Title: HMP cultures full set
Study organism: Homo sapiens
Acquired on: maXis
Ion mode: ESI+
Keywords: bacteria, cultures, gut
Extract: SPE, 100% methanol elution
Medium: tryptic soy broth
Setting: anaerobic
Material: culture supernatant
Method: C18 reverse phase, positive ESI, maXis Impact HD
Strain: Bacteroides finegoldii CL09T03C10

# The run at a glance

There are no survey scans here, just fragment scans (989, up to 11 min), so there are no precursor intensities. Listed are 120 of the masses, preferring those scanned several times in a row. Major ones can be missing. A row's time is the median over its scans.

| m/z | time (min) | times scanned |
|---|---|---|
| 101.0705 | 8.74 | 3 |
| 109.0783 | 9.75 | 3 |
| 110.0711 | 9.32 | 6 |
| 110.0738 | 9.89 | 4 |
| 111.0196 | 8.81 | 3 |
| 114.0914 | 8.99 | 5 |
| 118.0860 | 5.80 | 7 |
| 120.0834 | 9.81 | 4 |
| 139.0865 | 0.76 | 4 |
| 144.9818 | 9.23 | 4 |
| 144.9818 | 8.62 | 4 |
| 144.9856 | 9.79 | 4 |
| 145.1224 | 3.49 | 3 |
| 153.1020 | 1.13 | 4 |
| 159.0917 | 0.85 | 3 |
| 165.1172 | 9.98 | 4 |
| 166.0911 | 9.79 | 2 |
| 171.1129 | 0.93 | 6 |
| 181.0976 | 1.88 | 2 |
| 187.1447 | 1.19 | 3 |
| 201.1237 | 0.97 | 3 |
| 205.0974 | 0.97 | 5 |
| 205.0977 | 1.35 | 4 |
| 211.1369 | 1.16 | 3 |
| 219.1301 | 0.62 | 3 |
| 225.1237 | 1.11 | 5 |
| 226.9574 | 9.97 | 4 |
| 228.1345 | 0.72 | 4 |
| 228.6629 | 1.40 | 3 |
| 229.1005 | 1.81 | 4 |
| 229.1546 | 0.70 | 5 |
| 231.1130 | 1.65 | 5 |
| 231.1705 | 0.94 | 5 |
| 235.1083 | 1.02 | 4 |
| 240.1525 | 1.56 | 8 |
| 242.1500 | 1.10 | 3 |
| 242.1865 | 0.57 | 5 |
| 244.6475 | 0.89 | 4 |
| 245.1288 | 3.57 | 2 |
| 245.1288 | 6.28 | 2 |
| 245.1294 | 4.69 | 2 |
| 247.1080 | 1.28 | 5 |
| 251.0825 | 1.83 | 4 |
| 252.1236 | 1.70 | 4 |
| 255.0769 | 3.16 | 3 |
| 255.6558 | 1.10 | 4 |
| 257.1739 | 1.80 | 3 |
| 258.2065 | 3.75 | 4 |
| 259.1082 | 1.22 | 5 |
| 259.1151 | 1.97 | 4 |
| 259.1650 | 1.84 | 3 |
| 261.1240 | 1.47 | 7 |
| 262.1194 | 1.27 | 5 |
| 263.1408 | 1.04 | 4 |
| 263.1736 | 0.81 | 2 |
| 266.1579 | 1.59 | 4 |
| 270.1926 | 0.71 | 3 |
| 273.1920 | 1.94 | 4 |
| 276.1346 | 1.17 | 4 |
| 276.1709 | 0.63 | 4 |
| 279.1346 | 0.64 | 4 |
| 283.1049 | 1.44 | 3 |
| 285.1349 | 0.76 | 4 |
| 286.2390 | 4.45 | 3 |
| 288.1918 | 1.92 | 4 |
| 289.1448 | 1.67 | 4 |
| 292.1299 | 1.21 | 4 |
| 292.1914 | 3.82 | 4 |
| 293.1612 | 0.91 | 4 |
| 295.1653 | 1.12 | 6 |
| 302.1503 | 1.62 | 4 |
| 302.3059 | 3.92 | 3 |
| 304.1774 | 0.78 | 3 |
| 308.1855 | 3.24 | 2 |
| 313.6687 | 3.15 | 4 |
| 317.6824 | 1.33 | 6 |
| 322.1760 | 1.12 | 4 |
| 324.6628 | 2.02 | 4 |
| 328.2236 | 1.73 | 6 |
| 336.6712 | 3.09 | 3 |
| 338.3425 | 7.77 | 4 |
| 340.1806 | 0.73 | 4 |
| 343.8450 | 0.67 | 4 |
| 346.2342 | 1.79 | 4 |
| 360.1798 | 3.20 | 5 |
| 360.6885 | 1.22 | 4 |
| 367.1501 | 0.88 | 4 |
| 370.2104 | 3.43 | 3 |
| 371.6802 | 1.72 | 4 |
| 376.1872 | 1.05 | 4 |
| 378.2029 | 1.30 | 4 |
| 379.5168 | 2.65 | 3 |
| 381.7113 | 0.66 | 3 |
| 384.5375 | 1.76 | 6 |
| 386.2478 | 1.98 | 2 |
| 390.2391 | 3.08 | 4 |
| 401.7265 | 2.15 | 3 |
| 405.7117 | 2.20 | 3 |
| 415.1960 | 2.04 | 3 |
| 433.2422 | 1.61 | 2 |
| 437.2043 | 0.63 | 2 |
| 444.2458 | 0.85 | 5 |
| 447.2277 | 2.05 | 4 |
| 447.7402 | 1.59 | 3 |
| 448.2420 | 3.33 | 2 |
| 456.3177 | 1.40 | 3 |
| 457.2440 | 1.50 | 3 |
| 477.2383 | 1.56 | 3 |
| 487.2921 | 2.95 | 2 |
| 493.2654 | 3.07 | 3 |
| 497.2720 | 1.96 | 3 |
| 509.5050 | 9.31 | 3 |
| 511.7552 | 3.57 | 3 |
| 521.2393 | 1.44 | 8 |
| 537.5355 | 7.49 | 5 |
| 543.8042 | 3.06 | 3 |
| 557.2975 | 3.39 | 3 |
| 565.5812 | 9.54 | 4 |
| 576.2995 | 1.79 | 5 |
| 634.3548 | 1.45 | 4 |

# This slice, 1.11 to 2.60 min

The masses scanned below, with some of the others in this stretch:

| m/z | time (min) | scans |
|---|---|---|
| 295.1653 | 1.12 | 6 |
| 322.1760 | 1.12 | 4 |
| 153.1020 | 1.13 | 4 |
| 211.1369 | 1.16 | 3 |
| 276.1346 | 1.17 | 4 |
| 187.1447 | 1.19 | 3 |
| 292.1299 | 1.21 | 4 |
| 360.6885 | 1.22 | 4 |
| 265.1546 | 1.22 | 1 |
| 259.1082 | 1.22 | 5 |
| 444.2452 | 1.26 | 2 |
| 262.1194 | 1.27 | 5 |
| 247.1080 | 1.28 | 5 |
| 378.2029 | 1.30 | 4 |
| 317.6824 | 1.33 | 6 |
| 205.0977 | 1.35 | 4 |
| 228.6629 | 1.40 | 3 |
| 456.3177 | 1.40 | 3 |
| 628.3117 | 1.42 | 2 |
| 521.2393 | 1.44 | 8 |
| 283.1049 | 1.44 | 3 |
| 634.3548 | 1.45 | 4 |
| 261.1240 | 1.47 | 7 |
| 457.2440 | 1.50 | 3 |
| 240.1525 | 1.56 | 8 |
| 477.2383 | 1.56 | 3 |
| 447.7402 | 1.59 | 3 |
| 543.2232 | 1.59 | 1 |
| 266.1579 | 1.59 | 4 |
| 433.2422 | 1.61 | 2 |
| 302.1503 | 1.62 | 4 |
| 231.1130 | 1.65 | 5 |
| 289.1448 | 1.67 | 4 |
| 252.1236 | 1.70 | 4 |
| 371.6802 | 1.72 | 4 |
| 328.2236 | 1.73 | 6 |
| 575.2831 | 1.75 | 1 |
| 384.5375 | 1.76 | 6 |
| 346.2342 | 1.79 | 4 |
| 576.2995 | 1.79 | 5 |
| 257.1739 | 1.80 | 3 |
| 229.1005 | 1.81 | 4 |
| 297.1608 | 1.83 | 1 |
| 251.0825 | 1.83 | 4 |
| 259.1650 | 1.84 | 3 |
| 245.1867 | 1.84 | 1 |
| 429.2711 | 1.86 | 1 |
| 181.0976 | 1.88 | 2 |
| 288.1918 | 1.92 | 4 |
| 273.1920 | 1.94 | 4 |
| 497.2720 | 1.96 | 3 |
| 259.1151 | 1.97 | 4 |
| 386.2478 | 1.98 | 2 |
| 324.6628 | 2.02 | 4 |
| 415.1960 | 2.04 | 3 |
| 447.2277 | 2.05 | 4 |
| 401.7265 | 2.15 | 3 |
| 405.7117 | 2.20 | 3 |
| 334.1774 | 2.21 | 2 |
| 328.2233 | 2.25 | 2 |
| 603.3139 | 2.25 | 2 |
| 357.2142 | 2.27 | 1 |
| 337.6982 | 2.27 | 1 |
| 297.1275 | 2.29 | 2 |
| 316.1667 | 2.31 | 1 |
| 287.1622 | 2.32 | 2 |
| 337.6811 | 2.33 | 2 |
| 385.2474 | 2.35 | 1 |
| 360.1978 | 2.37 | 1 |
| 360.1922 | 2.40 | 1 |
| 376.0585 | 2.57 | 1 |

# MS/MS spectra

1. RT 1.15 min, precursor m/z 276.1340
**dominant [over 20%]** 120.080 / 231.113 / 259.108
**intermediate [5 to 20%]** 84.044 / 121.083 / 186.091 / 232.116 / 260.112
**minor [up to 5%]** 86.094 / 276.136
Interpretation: Assigned ions: 259.108 C14H15N2O3+, 231.113 C13H15N2O2+. Composition C14H18N3O3+; not identified further. Likely class: Carboxylic acids and derivatives.

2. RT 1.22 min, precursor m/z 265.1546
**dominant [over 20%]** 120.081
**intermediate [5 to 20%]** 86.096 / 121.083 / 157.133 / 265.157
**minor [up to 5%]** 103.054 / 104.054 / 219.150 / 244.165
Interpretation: Losses: CH2O2 (formic acid (or H2O + CO)) to 219.150. [M+H]+, C14H20N2O3, CC(C)C(NC(=O)C(N)Cc1ccccc1)C(=O)O, Phenylalanylvaline [level 2]

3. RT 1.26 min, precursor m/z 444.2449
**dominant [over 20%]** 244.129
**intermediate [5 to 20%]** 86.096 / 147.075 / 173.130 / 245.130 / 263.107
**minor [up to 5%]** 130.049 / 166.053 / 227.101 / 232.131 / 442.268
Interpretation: Fragments: 244.129 C10H18N3O4+, 86.096 C5H12N+. Likely formula C19H33N5O7 ([M+H]+, ion C19H34N5O7+).
Possible structures for C19H33N5O7 [M+H]+ (probability):
- 0.13 CCC(C)C(NC(=O)C(N)CO)C(=O)N1CCCC1C(=O)NC(CCC(N)=O)C(=O)O (in silico)
- 0.06 CC(C)CC(NC(=O)C(N)CO)C(=O)N1CCCC1C(=O)NC(CCC(N)=O)C(=O)O (in silico)
- 0.81 none of these

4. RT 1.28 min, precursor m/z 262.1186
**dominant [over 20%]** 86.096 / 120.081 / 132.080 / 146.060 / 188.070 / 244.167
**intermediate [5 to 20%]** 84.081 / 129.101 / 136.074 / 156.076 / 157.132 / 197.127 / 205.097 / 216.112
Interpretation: Assigned product ions: 188.070 C11H10NO2+, 86.096 C5H12N+. Likely formula C13H15N3O3 ([M+H]+, ion C13H16N3O3+). Likely class: Carboxylic acids and derivatives.
Possible structures for C13H15N3O3 [M+H]+ (probability):
- 0.49 Glycyl-tryptophan, NCC(=O)NC(Cc1c[nH]c2ccccc12)C(=O)O
- 0.51 none of these

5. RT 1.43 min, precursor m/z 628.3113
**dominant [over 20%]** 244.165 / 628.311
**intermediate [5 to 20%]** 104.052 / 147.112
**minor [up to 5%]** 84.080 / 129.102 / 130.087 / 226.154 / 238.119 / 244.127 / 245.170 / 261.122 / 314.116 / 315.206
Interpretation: Assigned ions: 315.206 C19H27N2O2+, 244.165 C11H22N3O3+, 226.154 C11H20N3O2+, 129.102 C6H13N2O+, 104.052 C4H10NS+, 84.080 C5H10N+. Likely formula C27H45N7O8S ([M+H]+, ion C27H46N7O8S+). Likely class: Polypeptides.
Possible structures for C27H45N7O8S [M+H]+ (probability):
- 0.20 CSCCC(NC(=O)C(C)NC(=O)C1CCC(=O)N1)C(=O)NC(C)C(=O)N1CCCC1C(=O)NC(CCCCN)C(=O)O (in silico)
- 0.80 none of these

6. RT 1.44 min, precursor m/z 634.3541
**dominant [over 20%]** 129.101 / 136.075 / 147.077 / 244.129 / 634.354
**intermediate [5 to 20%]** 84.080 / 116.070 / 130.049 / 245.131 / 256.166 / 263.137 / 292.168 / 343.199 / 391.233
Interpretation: Assigned ions: 244.129 C10H18N3O4+, 147.077 C5H11N2O3+, 129.101 C6H13N2O+. Likely formula C30H47N7O8 ([M+H]+, ion C30H48N7O8+). Likely class: Carboxylic acids and derivatives.
Possible structures for C30H47N7O8 [M+H]+ (probability):
- 0.21 CC(C)C(NC(=O)C(CCCCN)NC(=O)C(N)Cc1ccc(O)cc1)C(=O)N1CCCC1C(=O)NC(CCC(N)=O)C(=O)O (in silico)
- 0.04 CC(C)C(NC(=O)C(Cc1ccc(O)cc1)NC(=O)C(N)CCCCN)C(=O)N1CCCC1C(=O)NC(CCC(N)=O)C(=O)O (in silico)
- 0.75 none of these

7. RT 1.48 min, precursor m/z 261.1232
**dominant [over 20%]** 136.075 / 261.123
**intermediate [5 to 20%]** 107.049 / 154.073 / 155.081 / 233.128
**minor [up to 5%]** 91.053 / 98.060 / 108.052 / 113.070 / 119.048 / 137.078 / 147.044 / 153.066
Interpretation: Marker ions: 136.075 tyrosine immonium, 107.049 hydroxybenzyl. [M+H]+ of cyclo(tyrosyl-prolyl) (C14H16N2O3); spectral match. N12CCCC1C(O)=NC(Cc1ccc(O)cc1)C2=O. (Organic acids and derivatives / Carboxylic acids and derivatives)

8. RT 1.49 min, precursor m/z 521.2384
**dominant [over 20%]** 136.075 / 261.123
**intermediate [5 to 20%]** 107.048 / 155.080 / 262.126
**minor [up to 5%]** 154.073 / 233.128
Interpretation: Comes out with scan 7, and the two masses fit one molecule, C14H16N2O3, as [M+H]+ there and [2M+H]+ here. The ion is then C28H33N4O6+.

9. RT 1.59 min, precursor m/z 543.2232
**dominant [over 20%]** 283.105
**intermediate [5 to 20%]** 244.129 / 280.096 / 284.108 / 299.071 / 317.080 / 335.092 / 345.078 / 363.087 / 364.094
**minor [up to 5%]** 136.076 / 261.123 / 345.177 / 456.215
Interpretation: Peaks explained: 363.087 C21H15O6+, 317.080 C20H13O4+, 299.071 C20H11O3+, 283.105 C14H16N2NaO3+. Composition C28H32N4NaO6+; not identified further. Likely class: Carboxylic acids and derivatives.

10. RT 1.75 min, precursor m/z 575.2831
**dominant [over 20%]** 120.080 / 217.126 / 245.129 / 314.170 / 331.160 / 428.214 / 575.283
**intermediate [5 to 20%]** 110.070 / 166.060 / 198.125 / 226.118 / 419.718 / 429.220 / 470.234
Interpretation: Likely NC(=O)CCC(NC(=O)C1CCCN1C(=O)C1CCCN1C(=O)C(N)Cc1ccccc1)C(=O)NC(CO)C(=O)O or a close isomer (C27H38N6O8, [M+H]+). Likely class: Polypeptides. This scan alone may not settle the call.

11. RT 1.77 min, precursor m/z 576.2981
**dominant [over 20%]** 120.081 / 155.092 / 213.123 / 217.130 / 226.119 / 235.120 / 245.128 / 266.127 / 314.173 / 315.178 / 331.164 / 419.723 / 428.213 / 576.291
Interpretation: Low-mass fragments fit 155.092 C6H11N4O+. No confident formula. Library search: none.

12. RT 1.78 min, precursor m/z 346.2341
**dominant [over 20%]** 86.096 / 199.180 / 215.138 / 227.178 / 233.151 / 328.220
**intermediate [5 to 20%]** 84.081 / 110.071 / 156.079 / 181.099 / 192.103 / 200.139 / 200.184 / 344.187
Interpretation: Likely formula C16H31N3O5 ([M+H]+, ion C16H32N3O5+).
Possible structures for C16H31N3O5 [M+H]+ (probability):
- 0.08 Ile-Ile-Thr, CCC(C)C(N)C(=O)NC(C(=O)NC(C(=O)O)C(C)O)C(C)CC
- 0.06 Leu-Leu-Thr, CC(C)CC(N)C(=O)NC(CC(C)C)C(=O)NC(C(=O)O)C(C)O
- 0.04 Leu-Ile-Thr, CCC(C)C(NC(=O)C(N)CC(C)C)C(=O)NC(C(=O)O)C(C)O
- 0.04 CCC(C)C(NC(=O)C(N)CC(C)C)C(=O)NC(CCO)C(=O)O (in silico)
- 0.03 CC(C)CC(N)C(=O)NC(CC(C)C)C(=O)NC(CCO)C(=O)O (in silico)
- 0.75 none of these

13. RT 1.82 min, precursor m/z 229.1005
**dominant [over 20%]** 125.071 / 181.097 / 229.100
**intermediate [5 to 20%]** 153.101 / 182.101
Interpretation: Losses from the precursor: CH4S to 181.097. Assigned ions: 181.097 C9H13N2O2+, 125.071 C6H9N2O+. Tentatively cyclo(methionylpropyl), CSCCC1NC(=O)C2CCCN2C1=O or a related isomer (C10H16N2O2S, [M+H]+).

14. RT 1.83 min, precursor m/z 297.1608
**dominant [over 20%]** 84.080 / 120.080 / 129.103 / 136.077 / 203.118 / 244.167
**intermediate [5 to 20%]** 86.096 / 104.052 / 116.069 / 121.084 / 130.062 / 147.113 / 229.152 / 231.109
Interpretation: Likely formula C18H20N2O2 ([M+H]+, ion C18H21N2O2+). This scan alone may not settle the call.

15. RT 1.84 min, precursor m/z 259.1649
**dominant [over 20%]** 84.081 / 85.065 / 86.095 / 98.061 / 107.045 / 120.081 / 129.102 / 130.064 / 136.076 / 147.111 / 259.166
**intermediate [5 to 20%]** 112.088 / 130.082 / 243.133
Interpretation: Fragment formulas: 136.076 C8H10NO+, 130.064 C9H8N+, 129.102 C6H13N2O+, 107.045 C2H7N2O3+, 85.065 C5H9O+, 84.081 C5H10N+. Tentative composition C12H23N2O4+. Likely class: Carboxylic acids and derivatives.
Possible structures for C12H22N2O4 [M+H]+ (probability):
- 0.12 N6-Cyclopentyloxycarbon-yl-lysine (Cyc), NC(CCCCNC(=O)OC1CCCC1)C(=O)O
- 0.04 NCCCCC(NC(=O)C1CCOCC1)C(=O)O (in silico)
- 0.84 none of these

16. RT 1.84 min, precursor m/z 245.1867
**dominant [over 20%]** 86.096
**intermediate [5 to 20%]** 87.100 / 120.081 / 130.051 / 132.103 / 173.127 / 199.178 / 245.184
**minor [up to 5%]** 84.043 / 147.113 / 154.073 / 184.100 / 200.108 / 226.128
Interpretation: Likely formula C12H24N2O3 ([M+H]+, ion C12H25N2O3+). This scan alone may not settle the call.

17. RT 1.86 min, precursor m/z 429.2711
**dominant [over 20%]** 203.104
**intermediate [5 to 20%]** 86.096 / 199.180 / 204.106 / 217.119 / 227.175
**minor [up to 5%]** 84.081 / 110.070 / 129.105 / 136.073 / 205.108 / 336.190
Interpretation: Assigned product ions: 336.190 C17H26N3O4+, 227.175 C12H23N2O2+, 199.180 C11H23N2O+, 110.070 C5H8N3+, 86.096 C5H12N+. Likely formula C20H36N4O6 ([M+H]+, ion C20H37N4O6+).

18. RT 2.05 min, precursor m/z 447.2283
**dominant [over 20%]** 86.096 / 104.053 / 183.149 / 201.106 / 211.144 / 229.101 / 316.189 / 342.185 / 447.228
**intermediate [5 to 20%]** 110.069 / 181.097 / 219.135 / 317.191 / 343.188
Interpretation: Assigned ions: 342.185 C16H28N3O3S+, 183.149 C10H19N2O+, 104.053 C4H10NS+. Likely formula C19H34N4O6S ([M+H]+, ion C19H35N4O6S+).
Possible structures for C19H34N4O6S [M+H]+ (probability):
- 0.08 CSCCC(N)C(=O)N1CCCC1C(=O)NC(CC(C)C)C(=O)NC(CO)C(=O)O (in silico)
- 0.07 CCC(C)C(NC(=O)C1CCCN1C(=O)C(N)CCSC)C(=O)NC(CO)C(=O)O (in silico)
- 0.85 none of these

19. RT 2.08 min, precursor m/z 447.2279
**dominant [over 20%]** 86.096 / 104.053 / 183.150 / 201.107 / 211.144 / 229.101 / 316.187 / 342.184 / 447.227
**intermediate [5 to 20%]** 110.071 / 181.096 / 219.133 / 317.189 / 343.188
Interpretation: Assigned ions: 342.184 C16H28N3O3S+, 316.187 C14H26N3O5+, 183.150 C10H19N2O+, 86.096 C5H12N+. Likely formula C19H34N4O6S ([M+H]+, ion C19H35N4O6S+).
Possible structures for C19H34N4O6S [M+H]+ (probability):
- 0.08 CSCCC(N)C(=O)N1CCCC1C(=O)NC(CC(C)C)C(=O)NC(CO)C(=O)O (in silico)
- 0.07 CCC(C)C(NC(=O)C1CCCN1C(=O)C(N)CCSC)C(=O)NC(CO)C(=O)O (in silico)
- 0.85 none of these

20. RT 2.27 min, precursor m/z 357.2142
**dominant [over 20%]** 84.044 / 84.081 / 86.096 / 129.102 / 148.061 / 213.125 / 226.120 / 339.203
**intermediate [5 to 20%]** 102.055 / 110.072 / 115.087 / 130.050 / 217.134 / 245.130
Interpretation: Losses from the precursor: H2O to 339.203. Fragment formulas: 148.061 C5H10NO4+, 129.102 C6H13N2O+, 86.096 C5H12N+. Likely formula C16H28N4O5 ([M+H]+, ion C16H29N4O5+).

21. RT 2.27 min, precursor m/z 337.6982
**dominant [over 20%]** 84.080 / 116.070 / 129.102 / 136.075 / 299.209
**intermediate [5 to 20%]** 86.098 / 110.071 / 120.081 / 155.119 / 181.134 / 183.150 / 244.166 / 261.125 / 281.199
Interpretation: Low-mass fragments fit 129.102 C6H13N2O+, 116.070 C5H10NO2+, 84.080 C5H10N+. Often a marker: 84.080 (lysine or pipecolate immonium); isomers are possible. No confident formula. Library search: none.

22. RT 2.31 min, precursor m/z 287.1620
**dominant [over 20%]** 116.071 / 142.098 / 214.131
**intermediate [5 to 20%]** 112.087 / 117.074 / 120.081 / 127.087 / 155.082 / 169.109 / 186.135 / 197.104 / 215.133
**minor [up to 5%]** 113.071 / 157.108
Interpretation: Low-mass fragments fit 127.087 C6H11N2O+, 116.071 C5H10NO2+, 112.087 C5H10N3+. No confident formula. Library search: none.

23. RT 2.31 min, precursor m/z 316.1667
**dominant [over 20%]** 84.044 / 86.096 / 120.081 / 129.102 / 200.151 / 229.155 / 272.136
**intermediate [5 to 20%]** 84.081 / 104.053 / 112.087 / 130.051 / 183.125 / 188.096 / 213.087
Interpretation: Low-mass fragments fit 129.102 C6H13N2O+, 112.087 C5H10N3+, 86.096 C5H12N+, 84.081 C5H10N+, 84.044 C4H6NO+. Often a marker: 86.096 (leucine or isoleucine immonium), 84.044 (glutamate or glutamine fragment); isomers are possible. No confident formula. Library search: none.

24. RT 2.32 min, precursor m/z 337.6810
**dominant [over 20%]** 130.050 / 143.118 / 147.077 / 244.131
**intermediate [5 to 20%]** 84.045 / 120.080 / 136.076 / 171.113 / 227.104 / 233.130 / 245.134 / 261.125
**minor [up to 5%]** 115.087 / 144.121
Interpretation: Low-mass fragments fit 136.076 C8H10NO+, 130.050 C5H8NO3+, 84.045 C4H6NO+. Often a marker: 136.076 (tyrosine immonium); isomers are possible. No confident formula. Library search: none.

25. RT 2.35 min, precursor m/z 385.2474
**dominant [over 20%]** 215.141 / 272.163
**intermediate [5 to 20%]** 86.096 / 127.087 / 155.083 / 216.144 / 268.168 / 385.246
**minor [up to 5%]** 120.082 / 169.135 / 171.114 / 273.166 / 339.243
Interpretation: Composition C23H33N2O3+; not identified further. Possibly formed in the source.

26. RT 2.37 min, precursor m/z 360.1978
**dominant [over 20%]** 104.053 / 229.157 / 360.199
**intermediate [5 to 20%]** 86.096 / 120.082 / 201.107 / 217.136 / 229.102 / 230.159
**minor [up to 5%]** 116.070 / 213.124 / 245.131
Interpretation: Fragments: 245.131 C11H21N2O2S+, 217.136 C10H21N2OS+, 213.124 C10H17N2O3+, 116.070 C5H10NO2+, 104.053 C4H10NS+, 86.096 C5H12N+. Tentatively Met-Pro-Ile, CCC(C)C(NC(=O)C1CCCN1C(=O)C(N)CCSC)C(=O)O or a related isomer (C16H29N3O4S, [M+H]+).
Possible structures for C16H29N3O4S [M+H]+ (probability):
- 0.22 Met-Pro-Ile, CCC(C)C(NC(=O)C1CCCN1C(=O)C(N)CCSC)C(=O)O
- 0.17 Met-Pro-Leu, CSCCC(N)C(=O)N1CCCC1C(=O)NC(CC(C)C)C(=O)O
- 0.61 none of these

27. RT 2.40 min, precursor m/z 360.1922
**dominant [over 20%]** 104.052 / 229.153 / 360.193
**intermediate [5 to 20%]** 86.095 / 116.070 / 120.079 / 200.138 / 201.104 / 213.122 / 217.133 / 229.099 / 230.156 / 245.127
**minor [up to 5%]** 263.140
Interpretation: Tentative composition C19H26N3O4+. This scan alone may not settle the call.

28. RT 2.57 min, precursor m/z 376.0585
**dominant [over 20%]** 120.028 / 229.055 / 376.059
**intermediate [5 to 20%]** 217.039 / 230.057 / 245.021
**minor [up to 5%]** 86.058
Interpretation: Tentative formulas, best first: C17H15FN3O2S2+ 0.08. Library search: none.

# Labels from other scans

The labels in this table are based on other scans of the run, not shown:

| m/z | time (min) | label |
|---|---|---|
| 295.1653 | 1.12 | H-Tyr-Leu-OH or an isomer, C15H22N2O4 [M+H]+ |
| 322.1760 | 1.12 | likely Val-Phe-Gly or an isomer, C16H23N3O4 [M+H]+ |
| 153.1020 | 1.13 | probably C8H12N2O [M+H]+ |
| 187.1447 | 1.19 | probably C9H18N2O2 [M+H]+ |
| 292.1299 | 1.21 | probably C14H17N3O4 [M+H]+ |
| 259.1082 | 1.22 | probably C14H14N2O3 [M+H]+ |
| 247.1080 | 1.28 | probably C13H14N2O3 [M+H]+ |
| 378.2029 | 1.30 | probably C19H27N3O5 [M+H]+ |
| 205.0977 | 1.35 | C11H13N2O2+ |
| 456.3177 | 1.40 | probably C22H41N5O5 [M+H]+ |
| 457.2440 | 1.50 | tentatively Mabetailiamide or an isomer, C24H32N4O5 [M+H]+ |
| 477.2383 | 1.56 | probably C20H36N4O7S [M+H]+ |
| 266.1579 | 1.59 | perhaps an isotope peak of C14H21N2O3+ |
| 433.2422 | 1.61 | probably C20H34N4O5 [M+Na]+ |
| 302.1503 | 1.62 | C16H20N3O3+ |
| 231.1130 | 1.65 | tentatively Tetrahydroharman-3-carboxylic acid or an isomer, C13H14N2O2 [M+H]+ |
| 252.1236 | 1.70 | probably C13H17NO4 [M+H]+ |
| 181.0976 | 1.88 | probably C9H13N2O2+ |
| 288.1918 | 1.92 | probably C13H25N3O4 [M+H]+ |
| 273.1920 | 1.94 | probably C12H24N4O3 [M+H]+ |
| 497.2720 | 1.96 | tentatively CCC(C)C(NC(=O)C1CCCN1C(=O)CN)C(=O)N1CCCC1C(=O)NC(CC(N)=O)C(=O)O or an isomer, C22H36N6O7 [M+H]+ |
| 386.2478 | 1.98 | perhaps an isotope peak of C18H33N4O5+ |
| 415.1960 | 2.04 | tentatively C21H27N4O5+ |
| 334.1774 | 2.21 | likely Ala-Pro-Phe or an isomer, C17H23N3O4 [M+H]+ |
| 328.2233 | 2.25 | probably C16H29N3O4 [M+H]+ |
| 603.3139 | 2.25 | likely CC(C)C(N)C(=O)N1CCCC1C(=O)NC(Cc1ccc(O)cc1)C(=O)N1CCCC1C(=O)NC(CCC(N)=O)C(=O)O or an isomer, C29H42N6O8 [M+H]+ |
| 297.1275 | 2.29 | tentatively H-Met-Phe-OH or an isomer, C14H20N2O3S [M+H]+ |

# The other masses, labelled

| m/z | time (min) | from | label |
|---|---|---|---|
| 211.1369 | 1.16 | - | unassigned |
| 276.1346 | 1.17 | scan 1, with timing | probably [M+NH4]+ of the molecule that gives 259.1082 (C14H14N2O3) |
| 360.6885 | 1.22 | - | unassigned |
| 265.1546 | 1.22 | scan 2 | putatively Phenylalanylvaline, C14H20N2O3 [M+H]+ |
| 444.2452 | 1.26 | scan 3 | probably C19H33N5O7 [M+H]+ |
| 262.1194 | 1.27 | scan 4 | probably C13H15N3O3 [M+H]+ |
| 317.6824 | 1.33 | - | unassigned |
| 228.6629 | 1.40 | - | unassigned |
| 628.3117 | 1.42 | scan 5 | probably C27H45N7O8S [M+H]+ |
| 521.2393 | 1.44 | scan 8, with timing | probably [2M+H]+ of the molecule that gives 261.1240 (putatively cyclo(tyrosyl-prolyl)) |
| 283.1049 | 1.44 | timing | probably [M+Na]+ of the molecule that gives 261.1240 (putatively cyclo(tyrosyl-prolyl)) |
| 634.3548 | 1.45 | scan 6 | probably C30H47N7O8 [M+H]+ |
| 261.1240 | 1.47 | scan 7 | putatively cyclo(tyrosyl-prolyl), C14H16N2O3 [M+H]+ |
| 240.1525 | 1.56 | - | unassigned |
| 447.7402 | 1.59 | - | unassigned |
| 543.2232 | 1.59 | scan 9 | C28H32N4NaO6+ |
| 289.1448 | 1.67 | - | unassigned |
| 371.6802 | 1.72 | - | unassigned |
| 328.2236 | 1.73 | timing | probably [M+H-H2O]+ of the molecule that gives 346.2342 (C16H31N3O5) |
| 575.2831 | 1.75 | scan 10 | likely NC(=O)CCC(NC(=O)C1CCCN1C(=O)C1CCCN1C(=O)C(N)Cc1ccccc1)C(=O)NC(CO)C(=O)O or an isomer, C27H38N6O8 [M+H]+ |
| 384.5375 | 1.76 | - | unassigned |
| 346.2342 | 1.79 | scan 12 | probably C16H31N3O5 [M+H]+ |
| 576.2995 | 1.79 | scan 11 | unassigned |
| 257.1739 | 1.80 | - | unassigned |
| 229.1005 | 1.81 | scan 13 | tentatively cyclo(methionylpropyl) or an isomer, C10H16N2O2S [M+H]+ |
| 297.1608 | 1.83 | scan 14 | probably C18H20N2O2 [M+H]+ |
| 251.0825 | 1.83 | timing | probably [M+Na]+ of the molecule that gives 229.1005 (tentatively cyclo(methionylpropyl) or an isomer) |
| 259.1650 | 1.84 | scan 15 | tentatively C12H23N2O4+ |
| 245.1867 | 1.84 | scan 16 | probably C12H24N2O3 [M+H]+ |
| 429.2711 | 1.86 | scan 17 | probably C20H36N4O6 [M+H]+ |
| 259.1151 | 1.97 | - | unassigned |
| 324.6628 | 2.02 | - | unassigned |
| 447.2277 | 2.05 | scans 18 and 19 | probably C19H34N4O6S [M+H]+ |
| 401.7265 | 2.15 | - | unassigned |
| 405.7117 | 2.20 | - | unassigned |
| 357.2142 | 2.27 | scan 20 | probably C16H28N4O5 [M+H]+ |
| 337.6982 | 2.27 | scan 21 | unassigned |
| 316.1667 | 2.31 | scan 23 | unassigned |
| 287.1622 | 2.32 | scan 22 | unassigned |
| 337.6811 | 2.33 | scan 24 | unassigned |
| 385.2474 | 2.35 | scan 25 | probably C23H33N2O3+ |
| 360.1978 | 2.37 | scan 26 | tentatively Met-Pro-Ile or an isomer, C16H29N3O4S [M+H]+ |
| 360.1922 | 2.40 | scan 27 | tentatively C19H26N3O4+ |
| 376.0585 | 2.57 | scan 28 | unassigned |

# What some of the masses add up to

- At 1.22 min, 2 masses probably come from one molecule, C14H14N2O3: 259.1082 [M+H]+ and 276.1346 [M+NH4]+.
- At 1.47 min, 3 masses probably come from one molecule, putatively cyclo(tyrosyl-prolyl) (C14H16N2O3): 261.1240 [M+H]+, 283.1049 [M+Na]+ and 521.2393 [2M+H]+.
- At 1.79 min, 2 masses probably come from one molecule, C16H31N3O5: 346.2342 [M+H]+ and 328.2236 [M+H-H2O]+.
- At 1.81 min, 2 masses probably come from one molecule, tentatively cyclo(methionylpropyl) or an isomer (C10H16N2O2S): 229.1005 [M+H]+ and 251.0825 [M+Na]+.